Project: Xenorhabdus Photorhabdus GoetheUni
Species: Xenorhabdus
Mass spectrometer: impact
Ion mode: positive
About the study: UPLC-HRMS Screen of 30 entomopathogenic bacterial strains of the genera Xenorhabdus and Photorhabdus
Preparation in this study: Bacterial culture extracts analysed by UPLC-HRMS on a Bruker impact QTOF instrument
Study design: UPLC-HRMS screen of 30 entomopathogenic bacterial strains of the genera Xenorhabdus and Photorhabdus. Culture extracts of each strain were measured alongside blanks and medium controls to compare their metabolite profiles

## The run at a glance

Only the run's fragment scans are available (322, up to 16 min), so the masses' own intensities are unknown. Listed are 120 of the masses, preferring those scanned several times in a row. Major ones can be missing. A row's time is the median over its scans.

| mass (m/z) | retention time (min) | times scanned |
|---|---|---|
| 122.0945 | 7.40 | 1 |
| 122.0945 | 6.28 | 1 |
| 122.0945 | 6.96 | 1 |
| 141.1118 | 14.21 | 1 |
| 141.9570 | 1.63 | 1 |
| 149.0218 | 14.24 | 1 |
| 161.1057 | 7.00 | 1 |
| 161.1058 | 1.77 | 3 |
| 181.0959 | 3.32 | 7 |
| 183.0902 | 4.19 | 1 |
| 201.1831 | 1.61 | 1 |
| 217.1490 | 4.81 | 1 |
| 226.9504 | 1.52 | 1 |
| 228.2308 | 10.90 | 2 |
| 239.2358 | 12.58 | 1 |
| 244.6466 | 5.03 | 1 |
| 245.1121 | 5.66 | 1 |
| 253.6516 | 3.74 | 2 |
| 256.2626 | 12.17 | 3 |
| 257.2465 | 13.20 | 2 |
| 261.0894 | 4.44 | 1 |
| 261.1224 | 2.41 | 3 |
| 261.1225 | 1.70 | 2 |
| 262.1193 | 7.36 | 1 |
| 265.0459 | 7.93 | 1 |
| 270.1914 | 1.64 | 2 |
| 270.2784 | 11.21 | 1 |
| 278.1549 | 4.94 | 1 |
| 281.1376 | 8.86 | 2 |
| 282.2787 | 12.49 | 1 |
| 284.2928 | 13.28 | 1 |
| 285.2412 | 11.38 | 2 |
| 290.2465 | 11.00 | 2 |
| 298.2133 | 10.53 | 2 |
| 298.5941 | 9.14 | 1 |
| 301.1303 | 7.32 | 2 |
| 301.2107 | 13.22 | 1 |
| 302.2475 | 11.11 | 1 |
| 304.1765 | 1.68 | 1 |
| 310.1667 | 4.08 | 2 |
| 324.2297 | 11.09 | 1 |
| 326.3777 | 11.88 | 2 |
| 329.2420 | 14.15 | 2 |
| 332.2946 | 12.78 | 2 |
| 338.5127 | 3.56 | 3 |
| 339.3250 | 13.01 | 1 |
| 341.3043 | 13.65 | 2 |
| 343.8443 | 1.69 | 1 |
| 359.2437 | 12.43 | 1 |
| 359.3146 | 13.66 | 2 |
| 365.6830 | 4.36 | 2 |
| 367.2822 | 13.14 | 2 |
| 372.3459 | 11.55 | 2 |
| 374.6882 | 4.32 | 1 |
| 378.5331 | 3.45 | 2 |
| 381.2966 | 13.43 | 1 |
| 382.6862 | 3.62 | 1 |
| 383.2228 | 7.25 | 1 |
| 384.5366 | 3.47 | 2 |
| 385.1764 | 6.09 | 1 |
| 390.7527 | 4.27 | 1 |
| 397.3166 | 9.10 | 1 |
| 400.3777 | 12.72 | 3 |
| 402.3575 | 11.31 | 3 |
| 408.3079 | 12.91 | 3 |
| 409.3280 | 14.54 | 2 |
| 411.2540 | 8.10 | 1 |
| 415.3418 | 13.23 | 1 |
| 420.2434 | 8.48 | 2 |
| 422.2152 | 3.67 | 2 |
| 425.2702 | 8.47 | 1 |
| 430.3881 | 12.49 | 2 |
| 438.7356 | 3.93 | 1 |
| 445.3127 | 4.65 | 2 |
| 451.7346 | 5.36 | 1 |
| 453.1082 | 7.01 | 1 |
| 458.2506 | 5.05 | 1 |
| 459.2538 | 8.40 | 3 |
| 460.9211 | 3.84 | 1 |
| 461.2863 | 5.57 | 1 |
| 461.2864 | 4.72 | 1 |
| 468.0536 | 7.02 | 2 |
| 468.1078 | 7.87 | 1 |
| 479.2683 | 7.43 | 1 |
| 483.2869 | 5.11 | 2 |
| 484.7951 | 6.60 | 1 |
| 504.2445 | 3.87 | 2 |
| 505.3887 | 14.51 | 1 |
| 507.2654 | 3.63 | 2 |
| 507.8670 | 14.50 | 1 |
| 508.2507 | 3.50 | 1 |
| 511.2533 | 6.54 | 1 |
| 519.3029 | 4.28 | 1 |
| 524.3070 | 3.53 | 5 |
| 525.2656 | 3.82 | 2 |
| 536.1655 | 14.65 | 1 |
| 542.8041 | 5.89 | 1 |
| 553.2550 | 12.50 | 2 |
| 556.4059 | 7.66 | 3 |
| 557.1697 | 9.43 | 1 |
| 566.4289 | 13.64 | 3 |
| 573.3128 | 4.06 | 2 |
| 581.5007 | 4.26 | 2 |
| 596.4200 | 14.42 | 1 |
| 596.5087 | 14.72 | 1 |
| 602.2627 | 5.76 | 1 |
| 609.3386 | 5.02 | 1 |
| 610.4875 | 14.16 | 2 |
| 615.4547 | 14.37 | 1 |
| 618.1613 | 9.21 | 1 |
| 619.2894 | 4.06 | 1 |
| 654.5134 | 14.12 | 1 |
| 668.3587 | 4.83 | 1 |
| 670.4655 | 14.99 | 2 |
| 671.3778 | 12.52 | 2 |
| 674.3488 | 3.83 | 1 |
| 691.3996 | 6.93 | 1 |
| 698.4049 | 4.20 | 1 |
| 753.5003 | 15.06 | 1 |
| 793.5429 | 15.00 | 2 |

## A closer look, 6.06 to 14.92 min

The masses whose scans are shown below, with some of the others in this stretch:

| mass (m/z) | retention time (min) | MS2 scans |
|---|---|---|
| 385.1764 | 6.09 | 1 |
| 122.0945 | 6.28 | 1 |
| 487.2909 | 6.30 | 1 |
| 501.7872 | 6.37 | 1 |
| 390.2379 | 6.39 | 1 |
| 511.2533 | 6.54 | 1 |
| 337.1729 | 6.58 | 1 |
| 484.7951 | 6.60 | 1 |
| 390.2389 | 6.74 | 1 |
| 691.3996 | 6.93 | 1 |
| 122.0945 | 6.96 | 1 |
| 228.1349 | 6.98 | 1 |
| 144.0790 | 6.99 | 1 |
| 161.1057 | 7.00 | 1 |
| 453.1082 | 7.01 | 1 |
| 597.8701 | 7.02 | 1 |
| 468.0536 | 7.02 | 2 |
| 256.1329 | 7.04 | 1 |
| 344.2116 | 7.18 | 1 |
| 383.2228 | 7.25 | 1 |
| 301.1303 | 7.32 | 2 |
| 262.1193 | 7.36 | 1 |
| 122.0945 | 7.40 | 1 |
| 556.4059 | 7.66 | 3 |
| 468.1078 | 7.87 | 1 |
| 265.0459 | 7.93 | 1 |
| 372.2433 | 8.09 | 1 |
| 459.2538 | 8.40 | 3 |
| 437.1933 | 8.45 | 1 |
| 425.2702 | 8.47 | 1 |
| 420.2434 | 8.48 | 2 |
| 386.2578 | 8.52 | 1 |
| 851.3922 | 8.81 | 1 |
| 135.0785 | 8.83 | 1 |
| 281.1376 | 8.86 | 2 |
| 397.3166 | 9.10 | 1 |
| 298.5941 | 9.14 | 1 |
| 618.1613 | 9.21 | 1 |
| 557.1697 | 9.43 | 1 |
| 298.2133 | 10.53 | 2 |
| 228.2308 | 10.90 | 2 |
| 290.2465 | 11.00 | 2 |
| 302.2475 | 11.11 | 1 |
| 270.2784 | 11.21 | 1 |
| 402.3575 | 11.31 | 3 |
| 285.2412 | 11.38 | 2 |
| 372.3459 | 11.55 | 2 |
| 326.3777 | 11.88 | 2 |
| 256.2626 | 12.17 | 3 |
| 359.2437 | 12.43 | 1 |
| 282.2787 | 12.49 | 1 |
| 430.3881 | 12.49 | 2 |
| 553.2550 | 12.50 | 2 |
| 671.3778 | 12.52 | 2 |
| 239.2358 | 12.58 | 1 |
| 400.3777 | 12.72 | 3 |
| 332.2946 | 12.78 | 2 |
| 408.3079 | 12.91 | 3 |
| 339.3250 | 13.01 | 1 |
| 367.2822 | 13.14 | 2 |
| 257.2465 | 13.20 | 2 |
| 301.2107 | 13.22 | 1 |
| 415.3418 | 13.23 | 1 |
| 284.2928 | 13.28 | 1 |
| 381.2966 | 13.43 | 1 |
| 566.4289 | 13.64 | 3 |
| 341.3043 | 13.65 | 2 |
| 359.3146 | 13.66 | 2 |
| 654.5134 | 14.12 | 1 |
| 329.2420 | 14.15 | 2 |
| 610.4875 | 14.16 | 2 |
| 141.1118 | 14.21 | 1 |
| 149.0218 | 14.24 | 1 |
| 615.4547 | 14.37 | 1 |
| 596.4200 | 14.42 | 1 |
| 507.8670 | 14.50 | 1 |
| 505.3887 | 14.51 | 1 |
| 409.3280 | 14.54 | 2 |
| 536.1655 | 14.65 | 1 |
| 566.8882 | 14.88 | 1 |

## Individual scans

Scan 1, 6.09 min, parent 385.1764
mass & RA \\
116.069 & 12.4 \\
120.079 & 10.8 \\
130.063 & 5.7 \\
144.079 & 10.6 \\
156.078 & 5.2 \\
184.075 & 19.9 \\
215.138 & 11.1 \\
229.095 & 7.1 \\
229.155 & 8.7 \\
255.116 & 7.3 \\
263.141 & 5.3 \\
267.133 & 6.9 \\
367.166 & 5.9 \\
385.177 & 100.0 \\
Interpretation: Candidate ion formulas, none certain: C21H25N2O5+ 0.27; C18H29N2O5S+ 0.17. Losses from the precursor: H2O to 367.166. Fragments with one fitting formula: 116.069 C5H10NO2+.

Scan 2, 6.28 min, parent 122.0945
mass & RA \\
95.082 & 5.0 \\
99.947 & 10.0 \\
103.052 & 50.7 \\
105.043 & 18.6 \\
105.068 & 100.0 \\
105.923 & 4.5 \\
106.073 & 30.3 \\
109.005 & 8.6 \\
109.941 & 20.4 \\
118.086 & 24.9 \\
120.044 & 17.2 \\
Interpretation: Ion formula probably C8H12N+. This scan alone may not settle the call. Much of the strong signal is not assigned to this ion.

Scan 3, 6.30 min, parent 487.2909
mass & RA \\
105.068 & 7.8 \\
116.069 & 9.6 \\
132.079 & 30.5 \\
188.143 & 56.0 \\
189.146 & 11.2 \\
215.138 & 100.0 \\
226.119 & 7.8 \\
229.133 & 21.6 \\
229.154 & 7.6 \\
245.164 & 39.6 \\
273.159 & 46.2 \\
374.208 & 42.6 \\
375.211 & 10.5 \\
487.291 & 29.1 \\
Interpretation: Ion C26H39N4O5+, likely [M+H]+ of C26H38N4O5; structure open. Confidence 0.76.
Annotated peaks: 487.291 precursor; 273.159 C16H21N2O2+; 245.164 C15H21N2O+; 229.133 C14H17N2O+; 215.138 C10H19N2O3+; 188.143 C13H18N+; 132.079 C9H10N+; 116.069 C5H10NO2+; 105.068 C8H9+

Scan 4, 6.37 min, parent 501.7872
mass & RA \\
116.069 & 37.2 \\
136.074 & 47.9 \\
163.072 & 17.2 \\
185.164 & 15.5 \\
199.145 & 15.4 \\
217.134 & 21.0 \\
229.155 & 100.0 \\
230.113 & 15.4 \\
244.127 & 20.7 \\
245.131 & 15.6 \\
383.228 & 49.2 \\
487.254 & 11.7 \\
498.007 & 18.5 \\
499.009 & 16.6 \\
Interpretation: Fragments with one fitting formula: 116.069 C5H10NO2+.

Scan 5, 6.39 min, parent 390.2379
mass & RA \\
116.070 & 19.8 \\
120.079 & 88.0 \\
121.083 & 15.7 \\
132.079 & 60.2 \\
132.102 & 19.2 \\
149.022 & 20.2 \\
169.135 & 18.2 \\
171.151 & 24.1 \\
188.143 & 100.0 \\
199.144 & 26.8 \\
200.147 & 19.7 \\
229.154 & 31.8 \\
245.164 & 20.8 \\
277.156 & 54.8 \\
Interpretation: Ion formula probably C21H32N3O4+. This scan alone may not settle the call. Confidence 0.76.
Annotated peaks: 277.156 C20H21O+; 245.164 C15H21N2O+; 188.143 C13H18N+; 149.022 C8H5O3+; 132.102 C6H14NO2+; 132.079 C9H10N+; 120.079 C8H10N+; 116.070 C5H10NO2+

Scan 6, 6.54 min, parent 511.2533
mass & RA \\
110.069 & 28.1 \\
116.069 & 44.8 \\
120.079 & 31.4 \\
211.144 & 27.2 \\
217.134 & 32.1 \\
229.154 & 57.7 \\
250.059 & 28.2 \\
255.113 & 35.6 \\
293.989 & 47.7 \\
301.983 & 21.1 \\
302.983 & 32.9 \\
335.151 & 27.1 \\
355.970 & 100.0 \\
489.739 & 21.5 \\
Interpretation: Ion C27H35N4O6+, likely [M+H]+ of C27H34N4O6; structure open. This scan alone may not settle the call. Confidence 0.86.
Annotated peaks: 250.059 C14H8N3O2+; 229.154 C11H21N2O3+; 217.134 C13H17N2O+; 120.079 C8H10N+; 116.069 C5H10NO2+; 110.069 C5H8N3+

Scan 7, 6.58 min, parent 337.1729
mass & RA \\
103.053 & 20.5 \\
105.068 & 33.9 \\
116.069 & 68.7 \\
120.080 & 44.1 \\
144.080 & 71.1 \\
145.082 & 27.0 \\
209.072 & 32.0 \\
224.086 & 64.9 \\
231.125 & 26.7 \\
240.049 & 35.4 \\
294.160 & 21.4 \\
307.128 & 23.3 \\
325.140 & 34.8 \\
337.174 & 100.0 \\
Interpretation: Ion C15H26N2NaO5+, likely [M+Na]+ of C15H26N2O5; structure open. Confidence 0.80. Likely class: Carboxylic acids and derivatives. Another ion of the same compound would help confirm this.
Annotated peaks: 224.086 C9H15NNaO4+; 144.080 C10H10N+; 120.080 C8H10N+; 116.069 C5H10NO2+; 103.053 C8H7+

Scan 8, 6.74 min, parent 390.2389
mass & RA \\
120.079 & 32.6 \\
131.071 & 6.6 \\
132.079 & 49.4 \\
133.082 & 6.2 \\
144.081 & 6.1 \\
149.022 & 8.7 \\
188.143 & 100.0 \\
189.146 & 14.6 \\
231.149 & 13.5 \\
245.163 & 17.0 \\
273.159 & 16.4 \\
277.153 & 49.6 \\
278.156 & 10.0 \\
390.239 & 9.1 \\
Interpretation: Ion formula probably C21H32N3O4+. Confidence 0.78.
Annotated peaks: 390.239 precursor; 273.159 C16H21N2O2+; 245.163 C15H21N2O+; 231.149 C14H19N2O+; 188.143 C13H18N+; 149.022 C8H5O3+; 132.079 C9H10N+; 120.079 C8H10N+

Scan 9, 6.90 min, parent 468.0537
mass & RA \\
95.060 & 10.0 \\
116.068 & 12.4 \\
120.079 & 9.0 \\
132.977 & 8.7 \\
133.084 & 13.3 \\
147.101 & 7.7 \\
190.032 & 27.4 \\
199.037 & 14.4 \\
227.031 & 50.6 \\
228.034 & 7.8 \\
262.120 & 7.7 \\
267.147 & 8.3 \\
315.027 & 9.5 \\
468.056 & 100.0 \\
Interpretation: Fragments with one fitting formula: 116.068 C5H10NO2+.

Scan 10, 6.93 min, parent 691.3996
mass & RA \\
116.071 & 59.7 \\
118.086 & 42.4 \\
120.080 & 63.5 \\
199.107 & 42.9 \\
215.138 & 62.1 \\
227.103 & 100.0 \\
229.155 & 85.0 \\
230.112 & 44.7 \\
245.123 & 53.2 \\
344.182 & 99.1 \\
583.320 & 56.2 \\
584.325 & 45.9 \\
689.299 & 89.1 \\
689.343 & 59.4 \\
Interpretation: Fragments with one fitting formula: 120.080 C8H10N+, 118.086 C5H12NO2+, 116.071 C5H10NO2+. Often a marker: 120.080 (phenylalanine immonium); isomers are possible.

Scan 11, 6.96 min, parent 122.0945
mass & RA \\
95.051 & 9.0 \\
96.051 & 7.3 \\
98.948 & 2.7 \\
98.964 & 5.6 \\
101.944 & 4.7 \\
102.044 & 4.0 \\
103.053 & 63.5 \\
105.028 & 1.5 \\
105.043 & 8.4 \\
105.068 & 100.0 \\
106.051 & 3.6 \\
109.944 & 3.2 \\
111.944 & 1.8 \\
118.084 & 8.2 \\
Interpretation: Ion formula probably C8H12N+. This scan alone may not settle the call. Confidence 0.90.
Annotated peaks: 105.068 C8H9+ (loss of NH3)

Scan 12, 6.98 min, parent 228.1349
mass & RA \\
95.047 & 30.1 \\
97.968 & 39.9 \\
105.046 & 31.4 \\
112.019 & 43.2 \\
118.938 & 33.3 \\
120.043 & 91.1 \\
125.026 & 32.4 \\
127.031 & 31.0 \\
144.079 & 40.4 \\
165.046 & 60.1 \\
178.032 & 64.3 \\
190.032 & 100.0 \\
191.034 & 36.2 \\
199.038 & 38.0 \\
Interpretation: Composition C13H19NNaO+; not identified further. Another ion of the same compound would help confirm this. Much of the strong signal is not assigned to this ion.

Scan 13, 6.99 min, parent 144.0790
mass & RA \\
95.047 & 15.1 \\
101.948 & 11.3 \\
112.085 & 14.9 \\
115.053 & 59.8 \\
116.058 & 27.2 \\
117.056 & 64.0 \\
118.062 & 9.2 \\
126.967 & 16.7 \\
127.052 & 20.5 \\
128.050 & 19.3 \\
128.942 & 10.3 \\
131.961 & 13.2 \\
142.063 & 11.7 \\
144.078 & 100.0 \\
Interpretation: Ion formula probably C10H10N+.

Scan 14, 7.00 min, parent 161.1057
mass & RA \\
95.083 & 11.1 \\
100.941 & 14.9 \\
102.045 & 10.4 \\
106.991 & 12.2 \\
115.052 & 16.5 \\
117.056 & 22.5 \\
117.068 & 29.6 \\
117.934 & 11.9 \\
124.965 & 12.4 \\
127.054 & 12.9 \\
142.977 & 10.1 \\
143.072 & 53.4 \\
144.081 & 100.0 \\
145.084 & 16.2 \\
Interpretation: Composition C10H13N2+; not identified further. This scan alone may not settle the call. Confidence 0.93.
Annotated peaks: 144.081 C10H10N+ (loss of NH3); 117.068 C9H9+ (loss of CH4N2); 115.052 C9H7+ (loss of CH6N2)

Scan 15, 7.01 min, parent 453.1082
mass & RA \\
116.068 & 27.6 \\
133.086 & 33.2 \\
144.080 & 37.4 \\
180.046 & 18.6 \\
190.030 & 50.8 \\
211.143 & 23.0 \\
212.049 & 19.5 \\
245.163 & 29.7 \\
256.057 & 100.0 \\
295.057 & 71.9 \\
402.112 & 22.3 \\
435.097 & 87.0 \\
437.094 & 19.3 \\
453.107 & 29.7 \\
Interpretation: Tentatively Photoxenobactin D, CC1(C(N)=O)CSC(CC(O)C2CSC(C3CSC(c4ccccc4O)=N3)N2)=N1 or a related isomer (C19H24N4O3S3, [M+H]+). Confidence 0.64.
Annotated peaks: 453.107 precursor; 435.097 C19H23N4O2S3+ (loss of H2O); 211.143 C11H19N2O2+; 190.030 C10H8NOS+; 180.046 C9H10NOS+; 144.080 C10H10N+
Ranked candidates for C19H24N4O3S3 [M+H]+: Photoxenobactin D, CC1(C(N)=O)CSC(CC(O)C2CSC(C3CSC(c4ccccc4O)=N3)N2)=N1 0.45; not listed 0.55

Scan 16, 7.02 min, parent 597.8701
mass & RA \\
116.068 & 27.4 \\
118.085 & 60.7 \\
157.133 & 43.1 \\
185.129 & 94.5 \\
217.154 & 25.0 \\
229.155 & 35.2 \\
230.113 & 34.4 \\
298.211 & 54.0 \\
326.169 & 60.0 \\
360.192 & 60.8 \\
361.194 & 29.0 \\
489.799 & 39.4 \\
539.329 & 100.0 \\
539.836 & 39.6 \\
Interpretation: Fragments with one fitting formula: 118.085 C5H12NO2+, 116.068 C5H10NO2+.

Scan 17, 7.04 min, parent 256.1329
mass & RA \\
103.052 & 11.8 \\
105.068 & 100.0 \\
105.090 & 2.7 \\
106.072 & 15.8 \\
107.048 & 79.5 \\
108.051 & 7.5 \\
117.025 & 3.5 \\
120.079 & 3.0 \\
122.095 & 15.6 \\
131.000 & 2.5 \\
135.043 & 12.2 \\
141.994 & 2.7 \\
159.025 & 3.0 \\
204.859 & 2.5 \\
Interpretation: Tentatively 2-(2-hydroxyphenyl)-N-(2-phenylethyl)acetamide, O=C(Cc1ccccc1O)NCCc1ccccc1 (C16H17NO2, [M+H]+). Confidence 0.65.
Annotated peaks: 135.043 C8H7O2+; 122.095 C8H12N+; 107.048 C7H7O+; 105.068 C8H9+; 103.052 C8H7+
Ranked candidates for C16H17NO2 [M+H]+: 2-(2-hydroxyphenyl)-N-(2-phenylethyl)acetamide, O=C(Cc1ccccc1O)NCCc1ccccc1 0.65; not listed 0.35

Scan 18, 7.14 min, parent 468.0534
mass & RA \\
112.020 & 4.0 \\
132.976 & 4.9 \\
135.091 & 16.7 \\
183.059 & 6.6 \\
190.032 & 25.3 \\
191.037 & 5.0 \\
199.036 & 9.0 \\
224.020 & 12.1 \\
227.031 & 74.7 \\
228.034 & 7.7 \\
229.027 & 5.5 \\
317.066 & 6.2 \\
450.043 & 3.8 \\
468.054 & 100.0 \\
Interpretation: Candidate ion formulas, none certain: C14H18N3O13S+ 0.18.

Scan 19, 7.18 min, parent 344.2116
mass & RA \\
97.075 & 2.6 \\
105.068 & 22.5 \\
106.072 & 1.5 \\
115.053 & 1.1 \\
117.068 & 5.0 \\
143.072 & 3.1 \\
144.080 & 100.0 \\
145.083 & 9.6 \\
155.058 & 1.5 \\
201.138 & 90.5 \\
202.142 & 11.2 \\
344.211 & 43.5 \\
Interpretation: Tentatively Cc1c(C)[n+](CCc2c[nH]c3ccccc23)cn1CCc1ccccc1 (C23H26N3, [M]+). Confidence 0.56. Likely class: Indoles and derivatives.
Annotated peaks: 344.211 precursor; 201.138 C13H17N2+; 144.080 C10H10N+; 117.068 C9H9+; 105.068 C8H9+
Ranked candidates for C23H26N3 [M]+: Cc1c(C)[n+](CCc2c[nH]c3ccccc23)cn1CCc1ccccc1 0.56; not listed 0.44

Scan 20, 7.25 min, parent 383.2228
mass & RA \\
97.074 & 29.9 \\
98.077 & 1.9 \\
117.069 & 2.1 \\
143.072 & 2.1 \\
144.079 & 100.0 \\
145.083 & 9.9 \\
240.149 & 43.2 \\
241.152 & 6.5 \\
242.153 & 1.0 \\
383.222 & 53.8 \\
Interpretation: Ion formula probably C25H27N4+. Confidence 0.81.
Annotated peaks: 383.222 precursor; 240.149 C15H18N3+; 144.079 C10H10N+; 97.074 C5H9N2+

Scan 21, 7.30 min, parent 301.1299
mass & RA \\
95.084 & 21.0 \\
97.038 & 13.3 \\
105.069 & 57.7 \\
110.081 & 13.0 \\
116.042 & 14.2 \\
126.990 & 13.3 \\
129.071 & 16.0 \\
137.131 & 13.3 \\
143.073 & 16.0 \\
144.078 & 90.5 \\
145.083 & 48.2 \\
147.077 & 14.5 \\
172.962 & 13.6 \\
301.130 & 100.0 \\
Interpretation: Ion C18H18N2NaO+, likely [M+Na]+ of C18H18N2O; structure open. Another ion of the same compound would help confirm this. Confidence 0.82.
Annotated peaks: 301.130 precursor; 105.069 C8H9+; 97.038 C4H5N2O+

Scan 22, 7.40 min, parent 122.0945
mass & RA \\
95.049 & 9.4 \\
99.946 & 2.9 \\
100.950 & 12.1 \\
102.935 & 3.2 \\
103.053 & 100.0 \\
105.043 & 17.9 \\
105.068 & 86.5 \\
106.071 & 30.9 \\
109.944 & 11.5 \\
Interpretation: Ion formula probably C8H12N+. This scan alone may not settle the call. Much of the strong signal is not assigned to this ion.

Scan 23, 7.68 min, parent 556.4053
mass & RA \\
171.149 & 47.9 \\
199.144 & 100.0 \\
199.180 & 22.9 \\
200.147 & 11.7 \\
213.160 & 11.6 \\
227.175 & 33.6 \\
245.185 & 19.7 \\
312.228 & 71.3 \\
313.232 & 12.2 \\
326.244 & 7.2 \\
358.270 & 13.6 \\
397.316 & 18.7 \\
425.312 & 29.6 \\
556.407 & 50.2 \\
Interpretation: Tentatively CCC(C)C(NC(=O)C(CC(C)C)NC(=O)C(NC(=O)C(N)C(C)C)C(C)C)C(=O)NC(CC(C)C)C(=O)O or a related isomer (C28H53N5O6, [M+H]+). Confidence 0.51. Likely class: Carboxylic acids and derivatives.
Annotated peaks: 556.407 precursor; 358.270 C18H36N3O4+; 326.244 C17H32N3O3+; 312.228 C16H30N3O3+; 199.180 C11H23N2O+; 199.144 C10H19N2O2+; 171.149 C9H19N2O+

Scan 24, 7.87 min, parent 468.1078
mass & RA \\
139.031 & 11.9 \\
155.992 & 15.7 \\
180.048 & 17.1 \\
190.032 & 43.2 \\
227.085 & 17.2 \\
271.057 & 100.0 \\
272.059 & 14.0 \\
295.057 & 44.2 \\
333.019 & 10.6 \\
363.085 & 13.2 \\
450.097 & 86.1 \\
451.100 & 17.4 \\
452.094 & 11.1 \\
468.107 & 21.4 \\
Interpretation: Ion formula probably C20H26N3O4S3+. Confidence 0.68.
Annotated peaks: 468.107 precursor; 450.097 C20H24N3O3S3+ (loss of H2O); 155.992 C6H6NS2+; 139.031 C6H7N2S+
Ranked candidates for C20H25N3O4S3 [M+H]+: COC(=O)C1(C)CSC(CC(O)C2CSC(C3CSC(c4ccccc4O)=N3)N2)=N1 (in silico) 0.11; not listed 0.89

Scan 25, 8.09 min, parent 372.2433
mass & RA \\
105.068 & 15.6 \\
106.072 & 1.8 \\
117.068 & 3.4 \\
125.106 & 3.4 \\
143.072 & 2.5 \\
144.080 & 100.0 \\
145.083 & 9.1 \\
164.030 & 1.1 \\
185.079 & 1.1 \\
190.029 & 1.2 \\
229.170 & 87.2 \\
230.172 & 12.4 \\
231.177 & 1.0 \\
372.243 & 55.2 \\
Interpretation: Ion formula probably C25H30N3+. Confidence 0.80.
Annotated peaks: 372.243 precursor; 229.170 C15H21N2+; 144.080 C10H10N+; 105.068 C8H9+

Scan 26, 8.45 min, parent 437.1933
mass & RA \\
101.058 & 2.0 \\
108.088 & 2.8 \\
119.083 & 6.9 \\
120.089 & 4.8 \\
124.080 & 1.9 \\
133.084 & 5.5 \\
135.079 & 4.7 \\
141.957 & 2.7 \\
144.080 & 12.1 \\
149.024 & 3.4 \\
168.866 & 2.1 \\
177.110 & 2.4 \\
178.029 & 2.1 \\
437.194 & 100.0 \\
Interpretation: Ion formula probably C24H30NaO6+. Another ion of the same compound would help confirm this.

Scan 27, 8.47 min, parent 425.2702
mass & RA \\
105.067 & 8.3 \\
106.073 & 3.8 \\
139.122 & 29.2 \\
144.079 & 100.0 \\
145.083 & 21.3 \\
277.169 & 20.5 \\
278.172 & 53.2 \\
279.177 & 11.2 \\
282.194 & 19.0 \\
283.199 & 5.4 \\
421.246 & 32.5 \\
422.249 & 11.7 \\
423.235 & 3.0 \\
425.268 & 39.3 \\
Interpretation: Composition C28H33N4+; not identified further. Confidence 0.90.
Annotated peaks: 425.268 precursor; 282.194 C18H24N3+; 277.169 C19H21N2+; 144.079 C10H10N+; 139.122 C8H15N2+; 105.067 C8H9+
Ranked candidates for C28H33N4 [M]+: CCCc1n(CCc2c[nH]c3ccccc23)c(C)c(C)[n+]1CCc1c[nH]c2ccccc12 0.20; not listed 0.80

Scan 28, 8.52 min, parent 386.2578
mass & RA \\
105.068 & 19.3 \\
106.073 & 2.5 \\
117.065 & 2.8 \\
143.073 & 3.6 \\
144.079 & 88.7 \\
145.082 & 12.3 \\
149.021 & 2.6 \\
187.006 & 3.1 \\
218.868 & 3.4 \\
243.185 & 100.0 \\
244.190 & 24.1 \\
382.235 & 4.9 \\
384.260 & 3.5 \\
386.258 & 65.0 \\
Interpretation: Ion formula probably C26H32N3+. Confidence 0.88.
Annotated peaks: 386.258 precursor; 243.185 C16H23N2+; 144.079 C10H10N+; 105.068 C8H9+

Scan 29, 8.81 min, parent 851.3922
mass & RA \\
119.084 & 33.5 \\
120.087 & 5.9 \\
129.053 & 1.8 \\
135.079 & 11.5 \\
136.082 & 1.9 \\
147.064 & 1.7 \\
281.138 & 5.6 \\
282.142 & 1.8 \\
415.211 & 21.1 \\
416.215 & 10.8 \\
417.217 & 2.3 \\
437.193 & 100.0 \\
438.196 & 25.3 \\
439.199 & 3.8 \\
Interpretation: Ion formula probably C48H60NaO12+. Confidence 0.79.
Annotated peaks: 281.138 C15H21O5+; 135.079 C9H11O+; 119.084 C9H11+

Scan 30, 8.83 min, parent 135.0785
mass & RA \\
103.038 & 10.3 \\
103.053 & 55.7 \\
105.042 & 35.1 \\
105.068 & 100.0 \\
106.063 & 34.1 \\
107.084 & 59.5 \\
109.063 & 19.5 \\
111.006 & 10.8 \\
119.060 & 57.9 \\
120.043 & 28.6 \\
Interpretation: Ion formula probably C9H11O+. This scan alone may not settle the call. Confidence 0.76.
Annotated peaks: 109.063 C7H9O+ (loss of C2H2); 107.084 C8H11+ (loss of CO); 105.068 C8H9+ (loss of CH2O); 103.053 C8H7+ (loss of CH4O)

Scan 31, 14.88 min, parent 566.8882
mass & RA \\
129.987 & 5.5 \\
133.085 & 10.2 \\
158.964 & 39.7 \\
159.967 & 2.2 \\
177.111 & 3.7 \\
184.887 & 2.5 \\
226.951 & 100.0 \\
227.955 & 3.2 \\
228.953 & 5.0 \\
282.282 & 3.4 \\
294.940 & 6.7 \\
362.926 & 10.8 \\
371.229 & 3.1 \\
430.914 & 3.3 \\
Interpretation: Reads as salt cluster ion. Confidence 0.86.

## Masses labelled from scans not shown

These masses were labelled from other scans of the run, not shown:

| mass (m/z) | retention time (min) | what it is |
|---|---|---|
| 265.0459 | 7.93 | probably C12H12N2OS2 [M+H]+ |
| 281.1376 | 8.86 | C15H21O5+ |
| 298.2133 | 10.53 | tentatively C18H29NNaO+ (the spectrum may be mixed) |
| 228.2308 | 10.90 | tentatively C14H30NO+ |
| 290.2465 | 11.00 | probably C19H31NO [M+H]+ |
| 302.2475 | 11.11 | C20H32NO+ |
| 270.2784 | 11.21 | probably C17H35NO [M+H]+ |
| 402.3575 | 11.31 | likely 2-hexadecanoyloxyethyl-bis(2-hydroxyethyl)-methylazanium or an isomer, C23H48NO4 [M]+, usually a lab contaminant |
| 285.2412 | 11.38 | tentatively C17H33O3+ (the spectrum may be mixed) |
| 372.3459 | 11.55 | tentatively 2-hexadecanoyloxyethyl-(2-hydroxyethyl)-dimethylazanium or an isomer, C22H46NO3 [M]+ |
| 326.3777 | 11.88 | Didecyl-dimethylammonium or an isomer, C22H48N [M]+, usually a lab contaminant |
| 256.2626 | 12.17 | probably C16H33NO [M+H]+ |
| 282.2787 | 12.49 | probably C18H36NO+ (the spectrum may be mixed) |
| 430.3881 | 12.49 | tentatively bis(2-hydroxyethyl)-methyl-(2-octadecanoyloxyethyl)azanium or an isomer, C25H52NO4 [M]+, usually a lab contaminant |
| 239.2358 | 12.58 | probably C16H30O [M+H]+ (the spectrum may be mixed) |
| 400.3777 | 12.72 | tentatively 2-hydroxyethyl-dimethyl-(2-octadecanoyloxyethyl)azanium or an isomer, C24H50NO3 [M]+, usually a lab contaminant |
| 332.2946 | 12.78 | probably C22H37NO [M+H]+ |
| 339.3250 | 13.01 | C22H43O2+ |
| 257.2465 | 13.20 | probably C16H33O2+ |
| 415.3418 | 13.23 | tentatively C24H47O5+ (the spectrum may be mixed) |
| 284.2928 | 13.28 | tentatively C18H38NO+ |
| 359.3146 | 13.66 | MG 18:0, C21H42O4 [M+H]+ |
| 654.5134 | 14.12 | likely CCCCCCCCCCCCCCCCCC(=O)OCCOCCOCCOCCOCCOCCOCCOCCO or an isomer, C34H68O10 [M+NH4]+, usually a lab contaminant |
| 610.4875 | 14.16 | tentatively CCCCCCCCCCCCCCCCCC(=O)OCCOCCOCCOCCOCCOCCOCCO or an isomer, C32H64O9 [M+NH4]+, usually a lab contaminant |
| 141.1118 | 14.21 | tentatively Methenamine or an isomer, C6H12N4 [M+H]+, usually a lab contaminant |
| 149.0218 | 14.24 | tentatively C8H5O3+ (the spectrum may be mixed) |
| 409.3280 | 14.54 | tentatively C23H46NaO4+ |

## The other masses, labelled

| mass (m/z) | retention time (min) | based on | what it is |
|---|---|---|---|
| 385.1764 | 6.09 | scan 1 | no label |
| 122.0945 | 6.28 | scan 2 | tentatively C8H12N+ (the spectrum may be mixed) |
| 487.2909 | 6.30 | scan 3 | probably C26H38N4O5 [M+H]+ |
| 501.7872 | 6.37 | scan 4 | no label |
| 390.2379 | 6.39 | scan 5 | tentatively C21H32N3O4+ |
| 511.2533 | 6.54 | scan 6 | probably C27H34N4O6 [M+H]+ |
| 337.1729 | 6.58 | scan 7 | probably C15H26N2O5 [M+Na]+ |
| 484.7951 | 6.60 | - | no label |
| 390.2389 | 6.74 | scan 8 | tentatively C21H32N3O4+ |
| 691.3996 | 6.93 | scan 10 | no label |
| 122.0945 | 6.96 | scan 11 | tentatively C8H12N+ |
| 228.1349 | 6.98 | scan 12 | probably C13H19NNaO+ (the spectrum may be mixed) |
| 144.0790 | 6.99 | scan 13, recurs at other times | tentatively C10H10N+ (perhaps background, or a peak's tail) |
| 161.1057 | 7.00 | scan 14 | probably C10H13N2+ |
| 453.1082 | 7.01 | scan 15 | tentatively Photoxenobactin D or an isomer, C19H24N4O3S3 [M+H]+ |
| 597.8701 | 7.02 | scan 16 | no label |
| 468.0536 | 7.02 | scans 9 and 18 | no label |
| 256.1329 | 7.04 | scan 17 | tentatively 2-(2-hydroxyphenyl)-N-(2-phenylethyl)acetamide, C16H17NO2 [M+H]+ |
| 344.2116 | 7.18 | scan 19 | tentatively Cc1c(C)[n+](CCc2c[nH]c3ccccc23)cn1CCc1ccccc1, C23H26N3 [M]+ |
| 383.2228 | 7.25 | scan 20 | tentatively C25H27N4+ |
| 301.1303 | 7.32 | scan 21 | probably C18H18N2O [M+Na]+ |
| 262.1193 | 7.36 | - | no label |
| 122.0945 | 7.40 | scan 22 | tentatively C8H12N+ (the spectrum may be mixed) |
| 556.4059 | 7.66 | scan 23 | tentatively CCC(C)C(NC(=O)C(CC(C)C)NC(=O)C(NC(=O)C(N)C(C)C)C(C)C)C(=O)NC(CC(C)C)C(=O)O or an isomer, C28H53N5O6 [M+H]+ |
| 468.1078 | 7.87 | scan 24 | tentatively C20H26N3O4S3+ |
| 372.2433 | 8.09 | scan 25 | tentatively C25H30N3+ |
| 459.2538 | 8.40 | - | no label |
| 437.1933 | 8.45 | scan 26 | tentatively C24H30NaO6+ |
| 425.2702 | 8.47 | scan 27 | C28H33N4+ |
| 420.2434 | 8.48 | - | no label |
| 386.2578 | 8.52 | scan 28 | tentatively C26H32N3+ |
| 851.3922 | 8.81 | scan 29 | tentatively C48H60NaO12+ |
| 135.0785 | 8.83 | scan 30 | tentatively C9H11O+ |
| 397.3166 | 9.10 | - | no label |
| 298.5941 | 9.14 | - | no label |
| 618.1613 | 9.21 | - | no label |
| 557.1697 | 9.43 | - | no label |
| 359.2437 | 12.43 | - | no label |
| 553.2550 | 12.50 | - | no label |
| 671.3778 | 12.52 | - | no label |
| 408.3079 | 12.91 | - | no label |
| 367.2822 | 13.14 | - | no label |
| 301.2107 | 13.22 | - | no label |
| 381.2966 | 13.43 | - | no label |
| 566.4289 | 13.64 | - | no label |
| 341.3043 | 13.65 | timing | probably [M+H-H2O]+ of the molecule that gives 359.3146 (MG 18:0) |
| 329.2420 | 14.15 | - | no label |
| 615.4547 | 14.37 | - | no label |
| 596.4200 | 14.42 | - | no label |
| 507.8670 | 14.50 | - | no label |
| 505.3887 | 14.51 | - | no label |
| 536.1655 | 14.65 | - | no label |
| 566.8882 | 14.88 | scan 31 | probably a salt cluster ion |

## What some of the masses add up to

- At 13.66 min, 2 masses probably come from one molecule, MG 18:0 (C21H42O4): 359.3146 [M+H]+ and 341.3043 [M+H-H2O]+.